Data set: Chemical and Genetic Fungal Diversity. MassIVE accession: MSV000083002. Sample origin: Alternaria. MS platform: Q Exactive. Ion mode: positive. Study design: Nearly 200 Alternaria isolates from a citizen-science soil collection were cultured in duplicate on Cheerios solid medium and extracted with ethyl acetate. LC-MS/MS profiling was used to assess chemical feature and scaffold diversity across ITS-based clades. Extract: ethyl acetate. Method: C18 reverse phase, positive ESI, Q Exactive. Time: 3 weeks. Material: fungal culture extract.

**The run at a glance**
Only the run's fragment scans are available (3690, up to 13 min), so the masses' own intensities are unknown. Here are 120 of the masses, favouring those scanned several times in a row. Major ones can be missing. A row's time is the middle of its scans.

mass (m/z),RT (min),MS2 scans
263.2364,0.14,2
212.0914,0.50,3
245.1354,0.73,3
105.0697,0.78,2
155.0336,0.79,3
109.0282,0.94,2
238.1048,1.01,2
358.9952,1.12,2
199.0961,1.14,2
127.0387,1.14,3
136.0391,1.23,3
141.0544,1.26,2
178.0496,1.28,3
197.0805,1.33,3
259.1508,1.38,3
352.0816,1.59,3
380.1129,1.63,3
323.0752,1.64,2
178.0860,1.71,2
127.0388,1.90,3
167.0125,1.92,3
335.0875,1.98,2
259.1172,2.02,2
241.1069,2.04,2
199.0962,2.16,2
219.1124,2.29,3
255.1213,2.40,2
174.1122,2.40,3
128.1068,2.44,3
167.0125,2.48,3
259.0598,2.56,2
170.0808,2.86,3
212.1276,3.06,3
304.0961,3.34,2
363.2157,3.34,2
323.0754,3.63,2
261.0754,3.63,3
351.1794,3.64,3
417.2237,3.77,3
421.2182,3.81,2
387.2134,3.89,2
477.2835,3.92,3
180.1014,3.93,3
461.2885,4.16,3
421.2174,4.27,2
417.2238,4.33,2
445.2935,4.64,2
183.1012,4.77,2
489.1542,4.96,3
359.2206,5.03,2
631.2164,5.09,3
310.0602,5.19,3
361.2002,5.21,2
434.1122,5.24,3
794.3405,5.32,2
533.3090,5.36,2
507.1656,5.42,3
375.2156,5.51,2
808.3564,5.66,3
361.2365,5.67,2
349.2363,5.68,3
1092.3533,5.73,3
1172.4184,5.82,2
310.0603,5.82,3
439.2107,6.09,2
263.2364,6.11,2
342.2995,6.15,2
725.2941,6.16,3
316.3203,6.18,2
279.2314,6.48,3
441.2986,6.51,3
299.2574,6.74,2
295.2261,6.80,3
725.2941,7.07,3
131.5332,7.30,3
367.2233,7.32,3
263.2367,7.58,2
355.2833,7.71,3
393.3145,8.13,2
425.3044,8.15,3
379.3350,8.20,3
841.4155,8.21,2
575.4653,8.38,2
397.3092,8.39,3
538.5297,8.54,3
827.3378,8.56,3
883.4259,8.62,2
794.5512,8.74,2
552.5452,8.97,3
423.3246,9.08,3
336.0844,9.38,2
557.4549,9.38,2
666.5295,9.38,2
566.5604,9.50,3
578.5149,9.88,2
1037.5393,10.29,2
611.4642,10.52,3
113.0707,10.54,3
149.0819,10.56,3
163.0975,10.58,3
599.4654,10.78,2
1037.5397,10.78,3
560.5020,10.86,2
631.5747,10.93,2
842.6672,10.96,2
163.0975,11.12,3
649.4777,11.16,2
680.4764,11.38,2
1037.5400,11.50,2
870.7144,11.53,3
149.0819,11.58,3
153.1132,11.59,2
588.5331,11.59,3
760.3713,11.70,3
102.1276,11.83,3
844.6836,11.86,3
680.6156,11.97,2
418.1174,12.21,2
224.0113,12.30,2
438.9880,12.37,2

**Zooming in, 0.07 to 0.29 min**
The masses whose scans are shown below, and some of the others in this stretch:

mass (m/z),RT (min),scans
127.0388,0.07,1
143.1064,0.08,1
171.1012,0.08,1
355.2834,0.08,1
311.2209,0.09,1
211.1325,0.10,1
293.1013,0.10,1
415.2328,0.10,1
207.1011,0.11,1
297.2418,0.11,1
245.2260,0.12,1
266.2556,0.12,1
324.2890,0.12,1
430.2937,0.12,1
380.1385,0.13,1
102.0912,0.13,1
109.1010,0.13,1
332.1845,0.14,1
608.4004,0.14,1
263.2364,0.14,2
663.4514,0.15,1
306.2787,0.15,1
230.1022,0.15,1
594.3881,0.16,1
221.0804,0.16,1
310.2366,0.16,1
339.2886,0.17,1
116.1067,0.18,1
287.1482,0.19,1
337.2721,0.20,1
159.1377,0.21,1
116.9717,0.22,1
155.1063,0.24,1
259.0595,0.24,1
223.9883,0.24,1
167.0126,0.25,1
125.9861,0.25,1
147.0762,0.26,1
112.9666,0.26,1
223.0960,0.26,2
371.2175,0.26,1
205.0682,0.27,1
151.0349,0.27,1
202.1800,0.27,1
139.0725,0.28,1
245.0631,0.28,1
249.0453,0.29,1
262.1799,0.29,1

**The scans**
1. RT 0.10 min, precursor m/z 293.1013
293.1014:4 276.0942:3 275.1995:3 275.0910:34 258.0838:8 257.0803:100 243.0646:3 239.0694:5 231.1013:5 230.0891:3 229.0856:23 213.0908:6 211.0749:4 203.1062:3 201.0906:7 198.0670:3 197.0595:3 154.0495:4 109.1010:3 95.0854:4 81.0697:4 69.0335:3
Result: Tentative: Altenuene (C15H16O6, [M+H]+), COc1cc(O)c2c(c1)C1=CC(O)C(O)CC1(C)OC2=O, or a close isomer. Class: Organoheterocyclic compounds > Benzopyrans.
Peak assignments:
69.0335: C4H5O+
197.0595: C13H9O2+
201.0906: C13H13O2+ (loss of C2H4O4)
203.1062: C13H15O2+ (loss of C2H2O4)
211.0749: C14H11O2+
213.0908: C14H13O2+ (loss of CH4O4)
229.0856: C14H13O3+ (loss of CH2O2 + H2O)
231.1013: C14H15O3+ (loss of CH2O3)
239.0694: C15H11O3+ (loss of 3 H2O)
257.0803: C15H13O4+ (loss of 2 H2O)
275.0910: C15H15O5+ (loss of H2O)
293.1014: C15H17O6+ precursor

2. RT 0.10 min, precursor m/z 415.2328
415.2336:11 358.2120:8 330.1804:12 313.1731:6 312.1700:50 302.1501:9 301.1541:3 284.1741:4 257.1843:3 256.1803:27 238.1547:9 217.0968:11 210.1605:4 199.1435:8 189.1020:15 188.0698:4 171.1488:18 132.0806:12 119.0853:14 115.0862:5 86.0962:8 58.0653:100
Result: [M+H]+ of Tentoxin (C22H30N4O4); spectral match. CC(C)CC1NC(=O)C(C)N(C)C(=O)CNC(=O)C(=Cc2ccccc2)N(C)C1=O No standard was run, so an isomer is possible.
Peak assignments:
58.0653: C3H8N+
86.0962: C5H12N+
115.0862: C5H11N2O+
132.0806: C9H10N+
171.1488: C9H19N2O+
188.0698: C11H10NO2+
189.1020: C11H13N2O+
199.1435: C10H19N2O2+
210.1605: C11H20N3O+
217.0968: C12H13N2O2+
238.1547: C12H20N3O2+
256.1803: C16H22N3+
301.1541: C17H21N2O3+
302.1501: C16H20N3O3+
312.1700: C18H22N3O2+
330.1804: C18H24N3O3+ (loss of C4H7NO)
358.2120: C20H28N3O3+ (loss of C2H3NO)
415.2336: C22H31N4O4+ precursor

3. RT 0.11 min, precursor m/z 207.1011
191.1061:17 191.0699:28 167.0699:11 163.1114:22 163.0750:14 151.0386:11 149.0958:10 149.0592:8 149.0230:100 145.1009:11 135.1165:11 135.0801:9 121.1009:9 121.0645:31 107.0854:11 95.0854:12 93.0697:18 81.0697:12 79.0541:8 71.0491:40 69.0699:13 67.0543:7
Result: Ion formula C12H15O3+; adduct and structure open. Confidence 1.00.
Peak assignments:
67.0543: C5H7+
69.0699: C5H9+
71.0491: C4H7O+
79.0541: C6H7+
81.0697: C6H9+
93.0697: C7H9+
95.0854: C7H11+
107.0854: C8H11+
121.0645: C8H9O+ (loss of C4H6O2)
135.0801: C9H11O+ (loss of C3H4O2)
135.1165: C10H15+ (loss of C2O3)
145.1009: C11H13+ (loss of CH2O3)
149.0230: C8H5O3+ (loss of C4H10)
149.0592: C9H9O2+ (loss of C3H6O)
149.0958: C10H13O+ (loss of C2H2O2)
151.0386: C8H7O3+ (loss of C4H8)
163.0750: C10H11O2+ (loss of C2H4O)
163.1114: C11H15O+ (loss of CO2)
167.0699: C9H11O3+ (loss of C3H4)
191.0699: C11H11O3+ (loss of CH4)

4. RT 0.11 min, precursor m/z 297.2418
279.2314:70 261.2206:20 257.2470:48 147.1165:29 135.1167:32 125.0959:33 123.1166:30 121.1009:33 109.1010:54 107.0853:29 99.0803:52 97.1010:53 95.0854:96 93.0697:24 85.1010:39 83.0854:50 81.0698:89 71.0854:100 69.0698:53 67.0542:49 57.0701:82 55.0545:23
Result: Ion formula C18H33O3+; adduct and structure open. Confidence 1.00.
Peak assignments:
55.0545: C4H7+
57.0701: C4H9+
67.0542: C5H7+
69.0698: C5H9+
71.0854: C5H11+
81.0698: C6H9+
83.0854: C6H11+
85.1010: C6H13+
93.0697: C7H9+
95.0854: C7H11+
97.1010: C7H13+
99.0803: C6H11O+
107.0853: C8H11+
109.1010: C8H13+
123.1166: C9H15+
125.0959: C8H13O+
135.1167: C10H15+
147.1165: C11H15+
261.2206: C18H29O+ (loss of 2 H2O)
279.2314: C18H31O2+ (loss of H2O)

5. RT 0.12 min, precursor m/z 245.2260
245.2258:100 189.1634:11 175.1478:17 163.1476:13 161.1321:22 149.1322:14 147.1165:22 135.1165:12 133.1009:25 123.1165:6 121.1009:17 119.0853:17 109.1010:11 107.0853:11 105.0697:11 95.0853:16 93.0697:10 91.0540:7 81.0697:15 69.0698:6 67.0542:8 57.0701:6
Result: Level 4: C18H29+.
Peak assignments:
57.0701: C4H9+
67.0542: C5H7+
69.0698: C5H9+
81.0697: C6H9+
91.0540: C7H7+
93.0697: C7H9+
95.0853: C7H11+
105.0697: C8H9+
107.0853: C8H11+
109.1010: C8H13+
119.0853: C9H11+
123.1165: C9H15+
133.1009: C10H13+
135.1165: C10H15+
147.1165: C11H15+ (loss of C7H14)
149.1322: C11H17+ (loss of C7H12)
161.1321: C12H17+ (loss of C6H12)
163.1476: C12H19+ (loss of C6H10)
175.1478: C13H19+ (loss of C5H10)
189.1634: C14H21+ (loss of C4H8)
245.2258: C18H29+ precursor

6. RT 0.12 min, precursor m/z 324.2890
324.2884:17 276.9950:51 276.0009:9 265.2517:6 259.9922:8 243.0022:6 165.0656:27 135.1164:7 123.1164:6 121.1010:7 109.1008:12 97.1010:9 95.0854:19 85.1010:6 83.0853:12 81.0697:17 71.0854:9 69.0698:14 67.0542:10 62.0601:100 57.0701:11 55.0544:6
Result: [M+H]+ of NAE 18:2, C20H37NO2 (rule-based lipid annotation). The chain is known only by its carbons and double bonds.
Peak assignments:
55.0544: C4H7+
57.0701: C4H9+
62.0601: C2H8NO+
67.0542: C5H7+
69.0698: C5H9+
71.0854: C5H11+
81.0697: C6H9+
83.0853: C6H11+
85.1010: C6H13+
95.0854: C7H11+
97.1010: C7H13+
109.1008: C8H13+
123.1164: C9H15+
135.1164: C10H15+
265.2517: C18H33O+ (loss of C2H5NO)
324.2884: C20H38NO2+ precursor

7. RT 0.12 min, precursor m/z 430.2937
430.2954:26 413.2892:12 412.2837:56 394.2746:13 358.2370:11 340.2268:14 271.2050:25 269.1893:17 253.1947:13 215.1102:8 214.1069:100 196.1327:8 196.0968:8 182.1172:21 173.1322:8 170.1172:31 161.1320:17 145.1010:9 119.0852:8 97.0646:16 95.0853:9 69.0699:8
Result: [M+H]+ of C26H39NO4; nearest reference CCC(C)c1c(O)c(C(=O)C2C3C(C)CC(C)CC3C=CC2C2(C)OC2C)c(O)n1C, or a close isomer.
Peak assignments:
69.0699: C5H9+
95.0853: C7H11+
97.0646: C6H9O+
119.0852: C9H11+
145.1010: C11H13+
161.1320: C12H17+
170.1172: C9H16NO2+
182.1172: C10H16NO2+
196.0968: C10H14NO3+
196.1327: C11H18NO2+
214.1069: C10H16NO4+
340.2268: C22H30NO2+ (loss of C4H10O2)
358.2370: C22H32NO3+ (loss of C4H8O)
412.2837: C26H38NO3+ (loss of H2O)
430.2954: C26H40NO4+ precursor

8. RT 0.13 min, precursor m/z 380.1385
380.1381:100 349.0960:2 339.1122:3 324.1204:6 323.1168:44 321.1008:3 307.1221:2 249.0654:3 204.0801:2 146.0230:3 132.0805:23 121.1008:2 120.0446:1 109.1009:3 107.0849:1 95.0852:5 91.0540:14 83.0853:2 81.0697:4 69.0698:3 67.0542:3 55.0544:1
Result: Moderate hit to Benzomalvin B, CN1C(=O)c2ccccc2-n2c(nc3ccccc3c2=O)C1=Cc1ccccc1; C24H17N3O2 as [M+H]+. The formula is firmer than the structure.
Peak assignments:
91.0540: C7H7+
120.0446: C7H6NO+
132.0805: C9H10N+
204.0801: C15H10N+
249.0654: C15H9N2O2+
307.1221: C22H15N2+ (loss of C2H3NO2)
321.1008: C22H13N2O+ (loss of C2H5NO)
323.1168: C22H15N2O+ (loss of C2H3NO)
339.1122: C22H15N2O2+ (loss of C2H3N)
349.0960: C23H13N2O2+ (loss of CH5N)
380.1381: C24H18N3O2+ precursor

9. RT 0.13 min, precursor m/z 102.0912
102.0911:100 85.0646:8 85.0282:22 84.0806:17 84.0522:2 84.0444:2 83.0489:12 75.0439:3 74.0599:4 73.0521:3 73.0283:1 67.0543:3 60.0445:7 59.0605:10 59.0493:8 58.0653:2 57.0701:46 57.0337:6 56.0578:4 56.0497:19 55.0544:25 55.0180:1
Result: Ion formula C5H12NO+; adduct and structure open. Confidence 1.00.
Peak assignments:
55.0544: C4H7+ (loss of CH5NO)
56.0497: C3H6N+ (loss of C2H6O)
57.0337: C3H5O+ (loss of C2H7N)
57.0701: C4H9+ (loss of CH3NO)
58.0653: C3H8N+ (loss of C2H4O)
59.0493: C3H7O+ (loss of C2H5N)
60.0445: C2H6NO+ (loss of C3H6)
67.0543: C5H7+ (loss of H2O + NH3)
74.0599: C3H8NO+ (loss of C2H4)
84.0806: C5H10N+ (loss of H2O)
85.0646: C5H9O+ (loss of NH3)
102.0911: C5H12NO+ precursor

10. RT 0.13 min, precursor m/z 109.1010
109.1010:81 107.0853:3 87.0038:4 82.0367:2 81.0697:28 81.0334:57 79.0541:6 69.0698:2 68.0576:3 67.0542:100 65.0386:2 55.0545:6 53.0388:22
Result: Ion formula C8H13+; adduct and structure open. May be an in-source fragment. Confidence 1.00.
Peak assignments:
53.0388: C4H5+ (loss of C4H8)
55.0545: C4H7+ (loss of C4H6)
67.0542: C5H7+ (loss of C3H6)
79.0541: C6H7+ (loss of C2H6)
81.0697: C6H9+ (loss of C2H4)
109.1010: C8H13+ precursor

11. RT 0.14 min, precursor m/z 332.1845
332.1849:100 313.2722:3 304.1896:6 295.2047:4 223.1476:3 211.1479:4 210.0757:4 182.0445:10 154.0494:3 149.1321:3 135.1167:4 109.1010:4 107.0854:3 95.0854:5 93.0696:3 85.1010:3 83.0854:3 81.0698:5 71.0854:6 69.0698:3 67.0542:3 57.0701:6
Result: Ion formula C19H26NO4+; adduct and structure open. Confidence 1.00.
Peak assignments:
57.0701: C4H9+
67.0542: C5H7+
69.0698: C5H9+
71.0854: C5H11+
81.0698: C6H9+
83.0854: C6H11+
85.1010: C6H13+
93.0696: C7H9+
95.0854: C7H11+
107.0854: C8H11+
109.1010: C8H13+
135.1167: C10H15+
149.1321: C11H17+
154.0494: C7H8NO3+
182.0445: C8H8NO4+
210.0757: C10H12NO4+
211.1479: C16H19+
223.1476: C17H19+
304.1896: C18H26NO3+ (loss of CO)
332.1849: C19H26NO4+ precursor

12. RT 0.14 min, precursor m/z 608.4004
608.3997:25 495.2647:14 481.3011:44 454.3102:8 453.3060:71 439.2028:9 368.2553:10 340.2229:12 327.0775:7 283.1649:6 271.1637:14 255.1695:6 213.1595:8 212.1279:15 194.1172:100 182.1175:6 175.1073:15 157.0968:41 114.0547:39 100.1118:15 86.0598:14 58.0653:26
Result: C31H54N5O7+; most likely C31H53N5O7 as [M+H]+. No structure assigned. Confidence 0.99. Class: Peptidomimetics.
Possible structures for C31H53N5O7 [M+H]+ (probability):
CCC(C)C1NC(=O)C2CCCN2C(=O)C(C(C)CC)OC(=O)CCNC(=O)C(C)N(C)C(=O)C(C(C)CC)N(C)C1=O, p=7%
CCC(C)C1N=C(O)C2CCCN2C(=O)C(CC(C)C)OC(=O)CCN=C(O)C(C)N(C)C(=O)C(C(C)CC)N(C)C1=O, p=6%
other, p=87%
Peak assignments:
58.0653: C3H8N+
86.0598: C4H8NO+
100.1118: C6H14N+
114.0547: C5H8NO2+
157.0968: C7H13N2O2+
175.1073: C7H15N2O3+
182.1175: C10H16NO2+
194.1172: C11H16NO2+
212.1279: C11H18NO3+
213.1595: C11H21N2O2+
255.1695: C13H23N2O3+
283.1649: C14H23N2O4+
340.2229: C17H30N3O4+
453.3060: C23H41N4O5+
481.3011: C24H41N4O6+
608.3997: C31H54N5O7+ precursor

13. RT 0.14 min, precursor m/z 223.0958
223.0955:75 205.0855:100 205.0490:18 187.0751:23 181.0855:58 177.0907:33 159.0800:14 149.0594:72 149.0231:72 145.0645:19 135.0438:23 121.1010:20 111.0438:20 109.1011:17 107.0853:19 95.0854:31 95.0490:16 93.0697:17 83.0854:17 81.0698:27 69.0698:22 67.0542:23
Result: Ion formula C12H15O4+; adduct and structure open. Confidence 1.00.
Peak assignments:
67.0542: C5H7+
69.0698: C5H9+
81.0698: C6H9+
83.0854: C6H11+
93.0697: C7H9+
95.0490: C6H7O+
95.0854: C7H11+
107.0853: C8H11+
109.1011: C8H13+
111.0438: C6H7O2+
135.0438: C8H7O2+ (loss of C4H8O2)
145.0645: C10H9O+ (loss of C2H6O3)
149.0231: C8H5O3+ (loss of C4H10O)
149.0594: C9H9O2+ (loss of C3H6O2)
159.0800: C11H11O+ (loss of CH2O2 + H2O)
177.0907: C11H13O2+ (loss of CH2O2)
181.0855: C10H13O3+ (loss of C2H2O)
187.0751: C12H11O2+ (loss of 2 H2O)
205.0855: C12H13O3+ (loss of H2O)
223.0955: C12H15O4+ precursor

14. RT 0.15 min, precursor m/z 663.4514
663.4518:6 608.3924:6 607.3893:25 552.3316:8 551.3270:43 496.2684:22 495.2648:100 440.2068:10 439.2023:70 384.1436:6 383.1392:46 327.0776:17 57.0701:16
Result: C42H63O4P, seen as [M+H]+. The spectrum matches Tris(2,4-di-tert-butylphenyl)phosphate, CC(C)(C)c1ccc(OP(=O)(Oc2ccc(C(C)(C)C)cc2C(C)(C)C)Oc2ccc(C(C)(C)C)cc2C(C)(C)C)c(C(C)(C)C)c1 (MSI level 2).
Peak assignments:
327.0776: C18H16O4P+
383.1392: C22H24O4P+
439.2023: C26H32O4P+
495.2648: C30H40O4P+
551.3270: C34H48O4P+
607.3893: C38H56O4P+ (loss of C4H8)
663.4518: C42H64O4P+ precursor

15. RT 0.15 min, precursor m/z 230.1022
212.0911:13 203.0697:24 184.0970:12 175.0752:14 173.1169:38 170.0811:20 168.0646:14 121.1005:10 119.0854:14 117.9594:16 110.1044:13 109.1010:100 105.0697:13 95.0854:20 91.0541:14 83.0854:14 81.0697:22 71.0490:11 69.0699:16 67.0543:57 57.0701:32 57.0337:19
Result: Ion formula C10H16NO5+; adduct and structure open. Confidence 0.97.
Peak assignments:
57.0337: C3H5O+
57.0701: C4H9+
67.0543: C5H7+
69.0699: C5H9+
71.0490: C4H7O+
81.0697: C6H9+
83.0854: C6H11+
91.0541: C7H7+
95.0854: C7H11+
105.0697: C8H9+
109.1010: C8H13+
119.0854: C9H11+
168.0646: C8H10NO3+ (loss of C2H6O2)
170.0811: C8H12NO3+ (loss of C2H4O2)
184.0970: C9H14NO3+ (loss of CH2O2)
212.0911: C10H14NO4+ (loss of H2O)

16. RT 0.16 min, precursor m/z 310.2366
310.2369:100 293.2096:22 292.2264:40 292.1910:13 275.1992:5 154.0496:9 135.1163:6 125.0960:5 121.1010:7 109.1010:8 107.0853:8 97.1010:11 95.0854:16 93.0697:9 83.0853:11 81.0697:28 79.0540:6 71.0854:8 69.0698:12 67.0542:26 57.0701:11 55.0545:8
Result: Ion formula C18H32NO3+; adduct and structure open. Confidence 1.00.
Peak assignments:
55.0545: C4H7+
57.0701: C4H9+
67.0542: C5H7+
69.0698: C5H9+
71.0854: C5H11+
79.0540: C6H7+
81.0697: C6H9+
83.0853: C6H11+
93.0697: C7H9+
95.0854: C7H11+
97.1010: C7H13+
107.0853: C8H11+
109.1010: C8H13+
125.0960: C8H13O+
135.1163: C10H15+
154.0496: C7H8NO3+
275.1992: C18H27O2+ (loss of H2O + NH3)
292.2264: C18H30NO2+ (loss of H2O)
293.2096: C18H29O3+ (loss of NH3)
310.2369: C18H32NO3+ precursor

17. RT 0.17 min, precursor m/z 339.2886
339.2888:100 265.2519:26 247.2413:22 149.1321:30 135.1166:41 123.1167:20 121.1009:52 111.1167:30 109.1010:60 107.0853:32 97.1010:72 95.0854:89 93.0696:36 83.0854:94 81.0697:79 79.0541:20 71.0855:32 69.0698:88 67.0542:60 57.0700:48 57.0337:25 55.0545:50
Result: C21H39O3+; most likely C21H40O4 as [M+H-H2O]+. No structure assigned. Confidence 0.97. Class: Glycerolipids.
Peak assignments:
55.0545: C4H7+
57.0337: C3H5O+
57.0700: C4H9+
67.0542: C5H7+
69.0698: C5H9+
71.0855: C5H11+
79.0541: C6H7+
81.0697: C6H9+
83.0854: C6H11+
93.0696: C7H9+
95.0854: C7H11+
97.1010: C7H13+
107.0853: C8H11+
109.1010: C8H13+
111.1167: C8H15+
123.1167: C9H15+
135.1166: C10H15+
149.1321: C11H17+
247.2413: C18H31+ (loss of C3H8O3)
265.2519: C18H33O+ (loss of C3H6O2)
339.2888: C21H39O3+ precursor

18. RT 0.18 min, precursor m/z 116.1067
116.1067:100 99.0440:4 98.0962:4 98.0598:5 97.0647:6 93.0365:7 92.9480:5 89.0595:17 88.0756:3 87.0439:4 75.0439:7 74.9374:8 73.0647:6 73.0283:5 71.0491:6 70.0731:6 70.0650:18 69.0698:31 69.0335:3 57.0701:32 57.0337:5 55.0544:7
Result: Ion formula C6H14NO+; adduct and structure open. Confidence 1.00.
Peak assignments:
55.0544: C4H7+ (loss of C2H7NO)
57.0337: C3H5O+ (loss of C3H9N)
57.0701: C4H9+ (loss of C2H5NO)
69.0698: C5H9+ (loss of CH5NO)
70.0650: C4H8N+ (loss of C2H6O)
71.0491: C4H7O+ (loss of C2H7N)
73.0647: C4H9O+ (loss of C2H5N)
88.0756: C4H10NO+ (loss of C2H4)
98.0962: C6H12N+ (loss of H2O)
116.1067: C6H14NO+ precursor

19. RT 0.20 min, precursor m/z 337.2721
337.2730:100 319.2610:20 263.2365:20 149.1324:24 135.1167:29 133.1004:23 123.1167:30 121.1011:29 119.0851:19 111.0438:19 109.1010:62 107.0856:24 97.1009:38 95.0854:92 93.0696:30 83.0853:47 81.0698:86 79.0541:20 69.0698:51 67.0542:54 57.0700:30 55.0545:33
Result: Ion formula C21H37O3+; adduct and structure open. Confidence 1.00.
Peak assignments:
55.0545: C4H7+
57.0700: C4H9+
67.0542: C5H7+
69.0698: C5H9+
79.0541: C6H7+
81.0698: C6H9+
83.0853: C6H11+
93.0696: C7H9+
95.0854: C7H11+
97.1009: C7H13+
107.0856: C8H11+
109.1010: C8H13+
111.0438: C6H7O2+
119.0851: C9H11+
123.1167: C9H15+
133.1004: C10H13+
135.1167: C10H15+
149.1324: C11H17+
263.2365: C18H31O+ (loss of C3H6O2)
337.2730: C21H37O3+ precursor

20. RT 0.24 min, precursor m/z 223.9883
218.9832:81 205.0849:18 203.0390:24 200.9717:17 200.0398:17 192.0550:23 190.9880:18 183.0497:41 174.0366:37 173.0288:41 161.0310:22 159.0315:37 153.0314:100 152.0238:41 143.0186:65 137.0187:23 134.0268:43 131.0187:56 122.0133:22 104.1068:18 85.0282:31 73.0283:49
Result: Likely inorganic or metal-containing ion. A better scan would help confirm this. Confidence 0.75.

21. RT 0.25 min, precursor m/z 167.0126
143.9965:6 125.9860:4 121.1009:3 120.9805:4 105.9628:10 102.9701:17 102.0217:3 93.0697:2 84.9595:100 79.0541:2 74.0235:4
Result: Likely inorganic or metal-containing ion. Confidence 0.80.

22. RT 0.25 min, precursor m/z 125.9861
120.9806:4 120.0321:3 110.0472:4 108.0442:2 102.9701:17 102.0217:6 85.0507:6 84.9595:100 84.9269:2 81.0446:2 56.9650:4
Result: Likely calcium adduct ion: CaC3H4NO2+. Confidence 0.65.

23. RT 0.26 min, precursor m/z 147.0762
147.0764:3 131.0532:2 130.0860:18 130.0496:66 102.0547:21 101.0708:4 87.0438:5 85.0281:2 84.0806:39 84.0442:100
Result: Level 2: Glutamine | C5H10N2O3 | [M+H]+ | NC(=O)CCC(N)C(=O)O. (Organic acids and derivatives > Carboxylic acids and derivatives).
Peak assignments:
84.0442: C4H6NO+ (loss of CH5NO2)
85.0281: C4H5O2+ (loss of CH6N2O)
101.0708: C4H9N2O+ (loss of CH2O2)
102.0547: C4H8NO2+ (loss of CH3NO)
130.0496: C5H8NO3+ (loss of NH3)
147.0764: C5H11N2O3+ precursor

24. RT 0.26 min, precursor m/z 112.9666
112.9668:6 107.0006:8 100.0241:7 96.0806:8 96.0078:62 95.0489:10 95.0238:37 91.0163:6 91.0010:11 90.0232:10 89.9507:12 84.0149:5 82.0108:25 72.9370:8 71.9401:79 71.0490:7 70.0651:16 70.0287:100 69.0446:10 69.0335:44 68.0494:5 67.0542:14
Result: Formula: undetermined. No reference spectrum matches.

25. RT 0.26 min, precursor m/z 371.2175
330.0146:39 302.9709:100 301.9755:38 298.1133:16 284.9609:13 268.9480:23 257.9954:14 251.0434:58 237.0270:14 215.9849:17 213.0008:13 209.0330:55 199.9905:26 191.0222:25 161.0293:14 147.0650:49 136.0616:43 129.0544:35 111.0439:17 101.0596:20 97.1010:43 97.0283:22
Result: Small ions: 147.0650 C6H11O4+, 136.0616 C5H6N5+, 129.0544 C6H9O3+, 111.0439 C6H7O2+, 101.0596 C5H9O2+, 97.1010 C7H13+, 97.0283 C5H5O2+. Formula: undetermined. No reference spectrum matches.

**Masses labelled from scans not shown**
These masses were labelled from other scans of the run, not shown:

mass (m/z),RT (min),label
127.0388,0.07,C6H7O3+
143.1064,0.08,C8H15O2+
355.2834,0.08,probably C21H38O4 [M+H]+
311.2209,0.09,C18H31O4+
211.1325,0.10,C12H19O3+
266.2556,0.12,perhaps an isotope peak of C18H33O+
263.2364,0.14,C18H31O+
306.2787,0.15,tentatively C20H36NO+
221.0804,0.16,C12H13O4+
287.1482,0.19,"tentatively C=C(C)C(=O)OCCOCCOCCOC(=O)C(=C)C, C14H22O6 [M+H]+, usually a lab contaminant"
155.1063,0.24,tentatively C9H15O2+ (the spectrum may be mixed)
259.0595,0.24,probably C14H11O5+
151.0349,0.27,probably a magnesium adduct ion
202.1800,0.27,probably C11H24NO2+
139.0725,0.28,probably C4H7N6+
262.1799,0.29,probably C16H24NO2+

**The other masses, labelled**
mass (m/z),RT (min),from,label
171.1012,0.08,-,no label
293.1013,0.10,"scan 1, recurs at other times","tentatively Altenuene or an isomer, C15H16O6 [M+H]+ (perhaps background, or a peak's tail)"
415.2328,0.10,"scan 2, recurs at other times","putatively Tentoxin or an isomer, C22H30N4O4 [M+H]+ (perhaps background, or a peak's tail)"
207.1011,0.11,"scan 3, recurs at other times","C12H15O3+ (perhaps background, or a peak's tail)"
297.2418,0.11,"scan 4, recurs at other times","C18H33O3+ (perhaps background, or a peak's tail)"
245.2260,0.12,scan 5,C18H29+
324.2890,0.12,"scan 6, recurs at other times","NAE 18:2, C20H37NO2 [M+H]+ (perhaps background, or a peak's tail)"
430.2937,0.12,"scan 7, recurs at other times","tentatively CCC(C)c1c(O)c(C(=O)C2C3C(C)CC(C)CC3C=CC2C2(C)OC2C)c(O)n1C or an isomer, C26H39NO4 [M+H]+ (perhaps background, or a peak's tail)"
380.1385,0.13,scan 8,"tentatively Benzomalvin B or an isomer, C24H17N3O2 [M+H]+"
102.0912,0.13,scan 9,C5H12NO+
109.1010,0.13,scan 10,C8H13+
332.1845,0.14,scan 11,C19H26NO4+
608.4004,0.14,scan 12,probably C31H53N5O7 [M+H]+
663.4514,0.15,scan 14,"putatively Tris(2,4-di-tert-butylphenyl)phosphate, C42H63O4P [M+H]+, usually a lab contaminant"
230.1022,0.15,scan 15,C10H16NO5+
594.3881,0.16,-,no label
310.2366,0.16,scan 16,C18H32NO3+
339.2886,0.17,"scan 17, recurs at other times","probably C21H40O4 [M+H-H2O]+ (perhaps background, or a peak's tail)"
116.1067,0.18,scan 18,C6H14NO+
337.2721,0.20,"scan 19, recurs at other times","C21H37O3+ (perhaps background, or a peak's tail)"
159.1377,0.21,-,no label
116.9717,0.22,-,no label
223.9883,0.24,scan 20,probably an inorganic or metal-containing ion
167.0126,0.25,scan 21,probably an inorganic or metal-containing ion
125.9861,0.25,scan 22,probably a calcium adduct ion
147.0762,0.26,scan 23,"putatively Glutamine, C5H10N2O3 [M+H]+"
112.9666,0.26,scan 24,no label
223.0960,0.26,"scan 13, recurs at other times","C12H15O4+ (perhaps background, or a peak's tail)"
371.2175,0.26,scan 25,no label
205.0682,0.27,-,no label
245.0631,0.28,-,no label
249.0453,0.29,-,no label